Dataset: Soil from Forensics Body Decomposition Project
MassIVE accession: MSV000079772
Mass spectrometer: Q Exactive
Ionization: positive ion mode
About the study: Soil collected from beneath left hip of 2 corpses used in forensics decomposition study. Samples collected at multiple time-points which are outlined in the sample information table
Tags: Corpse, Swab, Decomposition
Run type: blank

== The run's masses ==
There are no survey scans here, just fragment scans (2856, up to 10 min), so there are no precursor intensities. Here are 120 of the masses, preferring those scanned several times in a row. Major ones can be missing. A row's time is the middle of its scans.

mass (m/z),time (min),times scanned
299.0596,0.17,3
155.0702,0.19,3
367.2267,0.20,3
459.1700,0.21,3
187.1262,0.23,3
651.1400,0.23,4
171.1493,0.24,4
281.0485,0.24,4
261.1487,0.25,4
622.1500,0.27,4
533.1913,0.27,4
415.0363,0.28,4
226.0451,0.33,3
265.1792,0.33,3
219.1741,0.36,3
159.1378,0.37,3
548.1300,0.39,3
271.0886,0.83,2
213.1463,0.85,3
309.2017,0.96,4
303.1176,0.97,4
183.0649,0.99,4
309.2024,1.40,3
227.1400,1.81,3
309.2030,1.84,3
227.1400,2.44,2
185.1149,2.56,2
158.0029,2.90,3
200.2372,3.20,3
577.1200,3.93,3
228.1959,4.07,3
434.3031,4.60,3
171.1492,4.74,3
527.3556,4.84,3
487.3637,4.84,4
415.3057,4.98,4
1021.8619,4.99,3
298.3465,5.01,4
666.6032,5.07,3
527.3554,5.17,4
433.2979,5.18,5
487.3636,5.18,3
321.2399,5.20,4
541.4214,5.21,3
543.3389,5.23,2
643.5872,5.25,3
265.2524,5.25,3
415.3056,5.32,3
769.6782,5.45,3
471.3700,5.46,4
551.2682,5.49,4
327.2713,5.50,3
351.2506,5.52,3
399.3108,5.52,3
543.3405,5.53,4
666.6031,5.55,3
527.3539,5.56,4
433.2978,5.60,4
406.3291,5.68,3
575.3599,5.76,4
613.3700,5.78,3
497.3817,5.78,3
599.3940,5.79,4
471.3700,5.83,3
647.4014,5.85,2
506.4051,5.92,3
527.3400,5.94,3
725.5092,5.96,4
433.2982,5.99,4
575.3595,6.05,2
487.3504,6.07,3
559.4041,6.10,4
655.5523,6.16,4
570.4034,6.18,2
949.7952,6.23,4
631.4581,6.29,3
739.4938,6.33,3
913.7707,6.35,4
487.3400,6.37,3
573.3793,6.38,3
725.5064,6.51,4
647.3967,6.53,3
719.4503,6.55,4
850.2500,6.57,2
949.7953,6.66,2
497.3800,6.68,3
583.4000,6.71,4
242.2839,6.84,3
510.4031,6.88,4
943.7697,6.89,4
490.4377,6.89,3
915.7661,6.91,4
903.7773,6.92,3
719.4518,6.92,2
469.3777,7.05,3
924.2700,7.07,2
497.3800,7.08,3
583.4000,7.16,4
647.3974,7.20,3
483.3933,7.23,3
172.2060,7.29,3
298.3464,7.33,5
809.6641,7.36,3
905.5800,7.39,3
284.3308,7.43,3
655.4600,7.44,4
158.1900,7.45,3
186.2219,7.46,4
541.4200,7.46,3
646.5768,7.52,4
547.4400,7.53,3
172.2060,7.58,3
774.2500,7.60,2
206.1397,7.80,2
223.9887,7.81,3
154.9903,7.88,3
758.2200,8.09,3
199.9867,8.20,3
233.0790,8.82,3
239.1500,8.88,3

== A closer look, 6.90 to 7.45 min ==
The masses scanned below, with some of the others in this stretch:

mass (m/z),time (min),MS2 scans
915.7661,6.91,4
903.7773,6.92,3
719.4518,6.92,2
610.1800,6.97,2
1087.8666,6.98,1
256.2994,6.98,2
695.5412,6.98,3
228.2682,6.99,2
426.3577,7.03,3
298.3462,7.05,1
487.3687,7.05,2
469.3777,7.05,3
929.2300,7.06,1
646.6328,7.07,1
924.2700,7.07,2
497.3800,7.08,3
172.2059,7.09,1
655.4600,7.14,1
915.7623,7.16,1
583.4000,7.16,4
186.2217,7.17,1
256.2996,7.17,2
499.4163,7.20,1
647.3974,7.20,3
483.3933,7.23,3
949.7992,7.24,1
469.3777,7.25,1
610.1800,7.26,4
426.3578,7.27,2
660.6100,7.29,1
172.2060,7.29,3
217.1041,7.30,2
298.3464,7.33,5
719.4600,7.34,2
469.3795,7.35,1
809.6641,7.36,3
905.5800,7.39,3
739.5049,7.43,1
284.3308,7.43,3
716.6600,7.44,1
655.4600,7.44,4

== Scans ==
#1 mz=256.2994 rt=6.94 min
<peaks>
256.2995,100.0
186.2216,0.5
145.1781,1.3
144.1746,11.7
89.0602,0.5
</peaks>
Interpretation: Ion formula C17H38N+; adduct and structure open. (p = 1.00).
Annotated peaks:
144.1746 C9H22N+
186.2216 C12H28N+
256.2995 C17H38N+ (precursor)

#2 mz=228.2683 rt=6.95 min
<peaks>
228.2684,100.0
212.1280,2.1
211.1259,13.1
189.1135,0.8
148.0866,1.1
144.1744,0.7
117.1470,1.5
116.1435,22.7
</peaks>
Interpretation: Ion formula C15H34N+; adduct and structure open. (p = 1.00). Class: Organonitrogen compounds.
Annotated peaks:
116.1435 C7H18N+
228.2684 C15H34N+ (precursor)

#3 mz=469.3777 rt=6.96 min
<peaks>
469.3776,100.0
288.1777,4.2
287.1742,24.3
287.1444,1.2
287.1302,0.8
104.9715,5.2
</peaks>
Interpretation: Tentatively ditridecyl hydrogen phosphite, CCCCCCCCCCCCCOP(O)OCCCCCCCCCCCCC or a related isomer (C26H55O3P, [M+Na]+). (p = 0.56).
Annotated peaks:
104.9715 H3NaO3P+
287.1742 C13H29NaO3P+
469.3776 C26H55NaO3P+ (precursor)

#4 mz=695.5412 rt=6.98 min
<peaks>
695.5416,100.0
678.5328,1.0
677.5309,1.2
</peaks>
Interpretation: Likely inorganic or metal-containing ion. This scan alone may not settle the call. (p = 0.78)

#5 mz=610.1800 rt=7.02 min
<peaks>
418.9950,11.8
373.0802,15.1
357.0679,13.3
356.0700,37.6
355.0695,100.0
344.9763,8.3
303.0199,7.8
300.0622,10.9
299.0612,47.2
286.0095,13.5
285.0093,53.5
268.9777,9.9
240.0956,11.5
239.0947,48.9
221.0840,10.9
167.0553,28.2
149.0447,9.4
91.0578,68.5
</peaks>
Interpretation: Likely siloxane background ion. (p = 0.95)

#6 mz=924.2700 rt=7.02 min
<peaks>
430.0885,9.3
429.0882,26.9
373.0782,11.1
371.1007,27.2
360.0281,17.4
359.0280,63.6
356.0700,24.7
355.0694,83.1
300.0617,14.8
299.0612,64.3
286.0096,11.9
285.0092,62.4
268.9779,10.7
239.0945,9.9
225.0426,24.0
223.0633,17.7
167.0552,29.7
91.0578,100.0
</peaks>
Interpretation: Likely siloxane background ion. (p = 0.95)

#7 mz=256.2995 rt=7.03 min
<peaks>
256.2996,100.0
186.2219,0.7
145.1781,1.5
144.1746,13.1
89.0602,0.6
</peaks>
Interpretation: Ion formula C17H38N+; adduct and structure open. (p = 1.00). Class: Organonitrogen compounds.
Annotated peaks:
144.1746 C9H22N+
186.2219 C12H28N+
256.2996 C17H38N+ (precursor)

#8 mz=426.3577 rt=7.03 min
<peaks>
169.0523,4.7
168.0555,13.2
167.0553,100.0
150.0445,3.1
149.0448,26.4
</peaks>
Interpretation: Likely siloxane background ion. (p = 0.95)

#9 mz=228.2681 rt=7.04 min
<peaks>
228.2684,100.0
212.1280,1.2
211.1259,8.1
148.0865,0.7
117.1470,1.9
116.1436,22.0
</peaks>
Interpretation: Ion formula C15H34N+; adduct and structure open. (p = 1.00). Class: Organonitrogen compounds.
Annotated peaks:
116.1436 C7H18N+
228.2684 C15H34N+ (precursor)

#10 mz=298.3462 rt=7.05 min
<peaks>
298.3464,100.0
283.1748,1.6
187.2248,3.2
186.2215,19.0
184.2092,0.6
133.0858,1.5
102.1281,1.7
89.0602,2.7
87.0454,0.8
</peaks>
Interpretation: Fragments with one fitting formula: 102.1281 C6H16N+, 89.0602 C4H9O2+. Ranked ion formulas (unconfirmed): C20H44N+ 0.47.

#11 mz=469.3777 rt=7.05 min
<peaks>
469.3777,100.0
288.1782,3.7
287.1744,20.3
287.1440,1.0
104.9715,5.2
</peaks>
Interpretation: Tentatively ditridecyl hydrogen phosphite, CCCCCCCCCCCCCOP(O)OCCCCCCCCCCCCC or a related isomer (C26H55O3P, [M+Na]+). (p = 0.53).
Annotated peaks:
104.9715 H3NaO3P+
287.1744 C13H29NaO3P+
469.3777 C26H55NaO3P+ (precursor)

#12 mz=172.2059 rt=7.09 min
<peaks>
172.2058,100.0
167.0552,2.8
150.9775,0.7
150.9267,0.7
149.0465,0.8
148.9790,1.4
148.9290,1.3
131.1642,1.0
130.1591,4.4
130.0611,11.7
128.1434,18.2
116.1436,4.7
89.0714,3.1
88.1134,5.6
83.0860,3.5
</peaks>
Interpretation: Tentative composition C11H26N+. This spectrum alone may not be enough to confirm it. (p = 0.84).
Annotated peaks:
83.0860 C6H11+
116.1436 C7H18N+
128.1434 C8H18N+
130.1591 C8H20N+
172.2058 C11H26N+ (precursor)

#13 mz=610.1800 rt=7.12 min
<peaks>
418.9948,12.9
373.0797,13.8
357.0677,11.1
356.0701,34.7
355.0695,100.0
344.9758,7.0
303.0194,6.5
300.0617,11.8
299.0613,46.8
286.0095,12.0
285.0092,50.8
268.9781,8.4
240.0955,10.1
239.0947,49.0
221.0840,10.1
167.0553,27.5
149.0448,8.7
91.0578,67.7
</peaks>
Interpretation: Likely siloxane background ion. (p = 0.95)

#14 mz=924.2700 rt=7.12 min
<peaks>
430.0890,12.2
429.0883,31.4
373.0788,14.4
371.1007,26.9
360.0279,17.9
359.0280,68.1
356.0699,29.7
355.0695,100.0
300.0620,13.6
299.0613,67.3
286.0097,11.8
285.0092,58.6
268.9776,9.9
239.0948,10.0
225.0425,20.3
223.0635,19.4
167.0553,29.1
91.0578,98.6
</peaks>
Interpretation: Likely siloxane background ion. (p = 0.95)

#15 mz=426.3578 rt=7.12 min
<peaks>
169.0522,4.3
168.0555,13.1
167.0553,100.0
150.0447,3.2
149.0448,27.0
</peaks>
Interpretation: Likely siloxane background ion. (p = 0.95)

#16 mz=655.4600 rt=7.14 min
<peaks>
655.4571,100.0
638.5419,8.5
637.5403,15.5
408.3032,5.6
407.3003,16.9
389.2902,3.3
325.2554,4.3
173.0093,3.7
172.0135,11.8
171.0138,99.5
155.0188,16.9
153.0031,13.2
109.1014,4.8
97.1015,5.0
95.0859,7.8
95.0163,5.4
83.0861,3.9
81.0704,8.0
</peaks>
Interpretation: Fragments with one fitting formula: 95.0859 C7H11+, 81.0704 C6H9+.

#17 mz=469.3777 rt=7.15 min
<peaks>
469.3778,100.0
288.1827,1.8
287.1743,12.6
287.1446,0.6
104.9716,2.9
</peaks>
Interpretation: Tentatively ditridecyl hydrogen phosphite, CCCCCCCCCCCCCOP(O)OCCCCCCCCCCCCC or a related isomer (C26H55O3P, [M+Na]+). (p = 0.56).
Annotated peaks:
104.9716 H3NaO3P+
287.1743 C13H29NaO3P+
469.3778 C26H55NaO3P+ (precursor)

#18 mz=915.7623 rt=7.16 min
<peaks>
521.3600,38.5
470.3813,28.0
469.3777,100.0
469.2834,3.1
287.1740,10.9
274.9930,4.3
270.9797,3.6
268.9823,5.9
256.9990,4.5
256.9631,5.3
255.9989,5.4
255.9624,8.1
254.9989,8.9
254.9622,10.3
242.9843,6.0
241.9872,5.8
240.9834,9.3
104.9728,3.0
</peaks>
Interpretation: Tentative composition C52H110NaO6P2+. Another ion of the same compound would help confirm this. (p = 0.63).
Annotated peaks:
287.1740 C13H29NaO3P+
469.3777 C26H55NaO3P+

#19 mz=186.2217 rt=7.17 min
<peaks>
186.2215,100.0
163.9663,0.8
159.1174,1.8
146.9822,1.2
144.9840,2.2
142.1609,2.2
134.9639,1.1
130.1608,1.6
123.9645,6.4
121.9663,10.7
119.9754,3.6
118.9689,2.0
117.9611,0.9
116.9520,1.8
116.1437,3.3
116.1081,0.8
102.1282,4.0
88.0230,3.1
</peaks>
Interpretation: Tentative composition C12H28N+. May be an in-source fragment.

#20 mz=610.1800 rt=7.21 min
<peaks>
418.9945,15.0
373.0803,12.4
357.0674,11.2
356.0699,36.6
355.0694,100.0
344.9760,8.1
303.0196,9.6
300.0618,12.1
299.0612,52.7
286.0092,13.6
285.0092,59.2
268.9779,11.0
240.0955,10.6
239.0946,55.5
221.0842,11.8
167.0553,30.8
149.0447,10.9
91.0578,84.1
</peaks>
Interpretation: Likely siloxane background ion. (p = 0.95)

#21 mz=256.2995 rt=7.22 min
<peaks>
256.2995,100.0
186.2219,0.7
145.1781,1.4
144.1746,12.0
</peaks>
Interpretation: Ion formula C17H38N+; adduct and structure open. (p = 1.00). Class: Organonitrogen compounds.
Annotated peaks:
144.1746 C9H22N+
186.2219 C12H28N+
256.2995 C17H38N+ (precursor)

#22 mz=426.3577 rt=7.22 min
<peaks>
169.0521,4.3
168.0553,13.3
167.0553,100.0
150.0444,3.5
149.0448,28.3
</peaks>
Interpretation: Likely siloxane background ion. (p = 0.95)

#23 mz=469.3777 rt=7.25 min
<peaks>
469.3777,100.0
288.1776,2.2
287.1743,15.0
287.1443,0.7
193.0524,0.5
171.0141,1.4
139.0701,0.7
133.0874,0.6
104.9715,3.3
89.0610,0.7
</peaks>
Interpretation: Ion C26H55NaO3P+, likely [M+Na]+ of C26H55O3P; structure open. (p = 0.78).
Possible structures for C26H55O3P [M+Na]+ (probability):
ditridecyl hydrogen phosphite, CCCCCCCCCCCCCOP(O)OCCCCCCCCCCCCC 43%
bis(11-methyldodecyl) hydrogen phosphite, CC(C)CCCCCCCCCCOP(O)OCCCCCCCCCCC(C)C 10%
something else 47%
Annotated peaks:
104.9715 H3NaO3P+
287.1743 C13H29NaO3P+
469.3777 C26H55NaO3P+ (precursor)

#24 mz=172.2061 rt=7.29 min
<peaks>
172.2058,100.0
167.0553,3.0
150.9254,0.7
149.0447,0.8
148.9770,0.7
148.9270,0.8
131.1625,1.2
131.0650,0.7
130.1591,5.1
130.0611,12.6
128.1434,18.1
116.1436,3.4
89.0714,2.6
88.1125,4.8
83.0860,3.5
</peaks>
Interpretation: Ion C11H26N+, likely [M+H]+ of C11H25N; structure open. (p = 0.92). Class: Organonitrogen compounds.
Annotated peaks:
83.0860 C6H11+
88.1125 C5H14N+
116.1436 C7H18N+
128.1434 C8H18N+
130.1591 C8H20N+
172.2058 C11H26N+ (precursor)

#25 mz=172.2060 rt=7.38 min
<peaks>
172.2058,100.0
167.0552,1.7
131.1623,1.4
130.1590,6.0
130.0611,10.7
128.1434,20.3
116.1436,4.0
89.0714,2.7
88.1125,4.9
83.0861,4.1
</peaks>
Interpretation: Ion C11H26N+, likely [M+H]+ of C11H25N; structure open. (p = 0.92). Class: Organonitrogen compounds.
Annotated peaks:
83.0861 C6H11+
88.1125 C5H14N+
116.1436 C7H18N+
128.1434 C8H18N+
130.1590 C8H20N+
172.2058 C11H26N+ (precursor)

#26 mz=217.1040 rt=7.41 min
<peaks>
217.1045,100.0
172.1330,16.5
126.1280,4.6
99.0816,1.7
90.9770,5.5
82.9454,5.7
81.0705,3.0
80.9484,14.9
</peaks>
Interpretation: Fragments with one fitting formula: 81.0705 C6H9+.

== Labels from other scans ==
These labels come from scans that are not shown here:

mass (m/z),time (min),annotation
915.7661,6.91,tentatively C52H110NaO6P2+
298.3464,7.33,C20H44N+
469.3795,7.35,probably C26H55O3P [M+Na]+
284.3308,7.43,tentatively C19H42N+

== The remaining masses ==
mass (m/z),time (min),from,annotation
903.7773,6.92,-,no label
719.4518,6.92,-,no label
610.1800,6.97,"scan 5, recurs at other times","probably a siloxane background ion (perhaps background, or a peak's tail)"
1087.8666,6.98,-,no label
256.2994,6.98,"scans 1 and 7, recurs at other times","C17H38N+ (perhaps background, or a peak's tail)"
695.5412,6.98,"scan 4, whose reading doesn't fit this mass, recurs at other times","no label (perhaps background, or a peak's tail)"
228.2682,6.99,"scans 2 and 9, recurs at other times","C15H34N+ (perhaps background, or a peak's tail)"
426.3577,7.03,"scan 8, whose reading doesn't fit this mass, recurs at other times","no label (perhaps background, or a peak's tail)"
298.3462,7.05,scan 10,no label
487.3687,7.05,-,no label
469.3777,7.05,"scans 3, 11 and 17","tentatively ditridecyl hydrogen phosphite or an isomer, C26H55O3P [M+Na]+, usually a lab contaminant"
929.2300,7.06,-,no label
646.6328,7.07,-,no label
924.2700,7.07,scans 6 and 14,probably a siloxane background ion
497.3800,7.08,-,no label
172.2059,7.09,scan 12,tentatively C11H26N+
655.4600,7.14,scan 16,no label
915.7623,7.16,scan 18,tentatively C52H110NaO6P2+
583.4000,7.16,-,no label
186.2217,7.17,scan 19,tentatively C12H28N+
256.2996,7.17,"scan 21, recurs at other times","C17H38N+ (perhaps background, or a peak's tail)"
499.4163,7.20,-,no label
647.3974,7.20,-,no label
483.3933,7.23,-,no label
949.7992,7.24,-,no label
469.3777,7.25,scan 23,probably C26H55O3P [M+Na]+
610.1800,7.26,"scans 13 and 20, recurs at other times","probably a siloxane background ion (perhaps background, or a peak's tail)"
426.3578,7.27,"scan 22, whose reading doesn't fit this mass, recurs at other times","no label (perhaps background, or a peak's tail)"
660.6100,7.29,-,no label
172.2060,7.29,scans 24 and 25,probably C11H25N [M+H]+
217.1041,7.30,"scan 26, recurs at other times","no label (perhaps background, or a peak's tail)"
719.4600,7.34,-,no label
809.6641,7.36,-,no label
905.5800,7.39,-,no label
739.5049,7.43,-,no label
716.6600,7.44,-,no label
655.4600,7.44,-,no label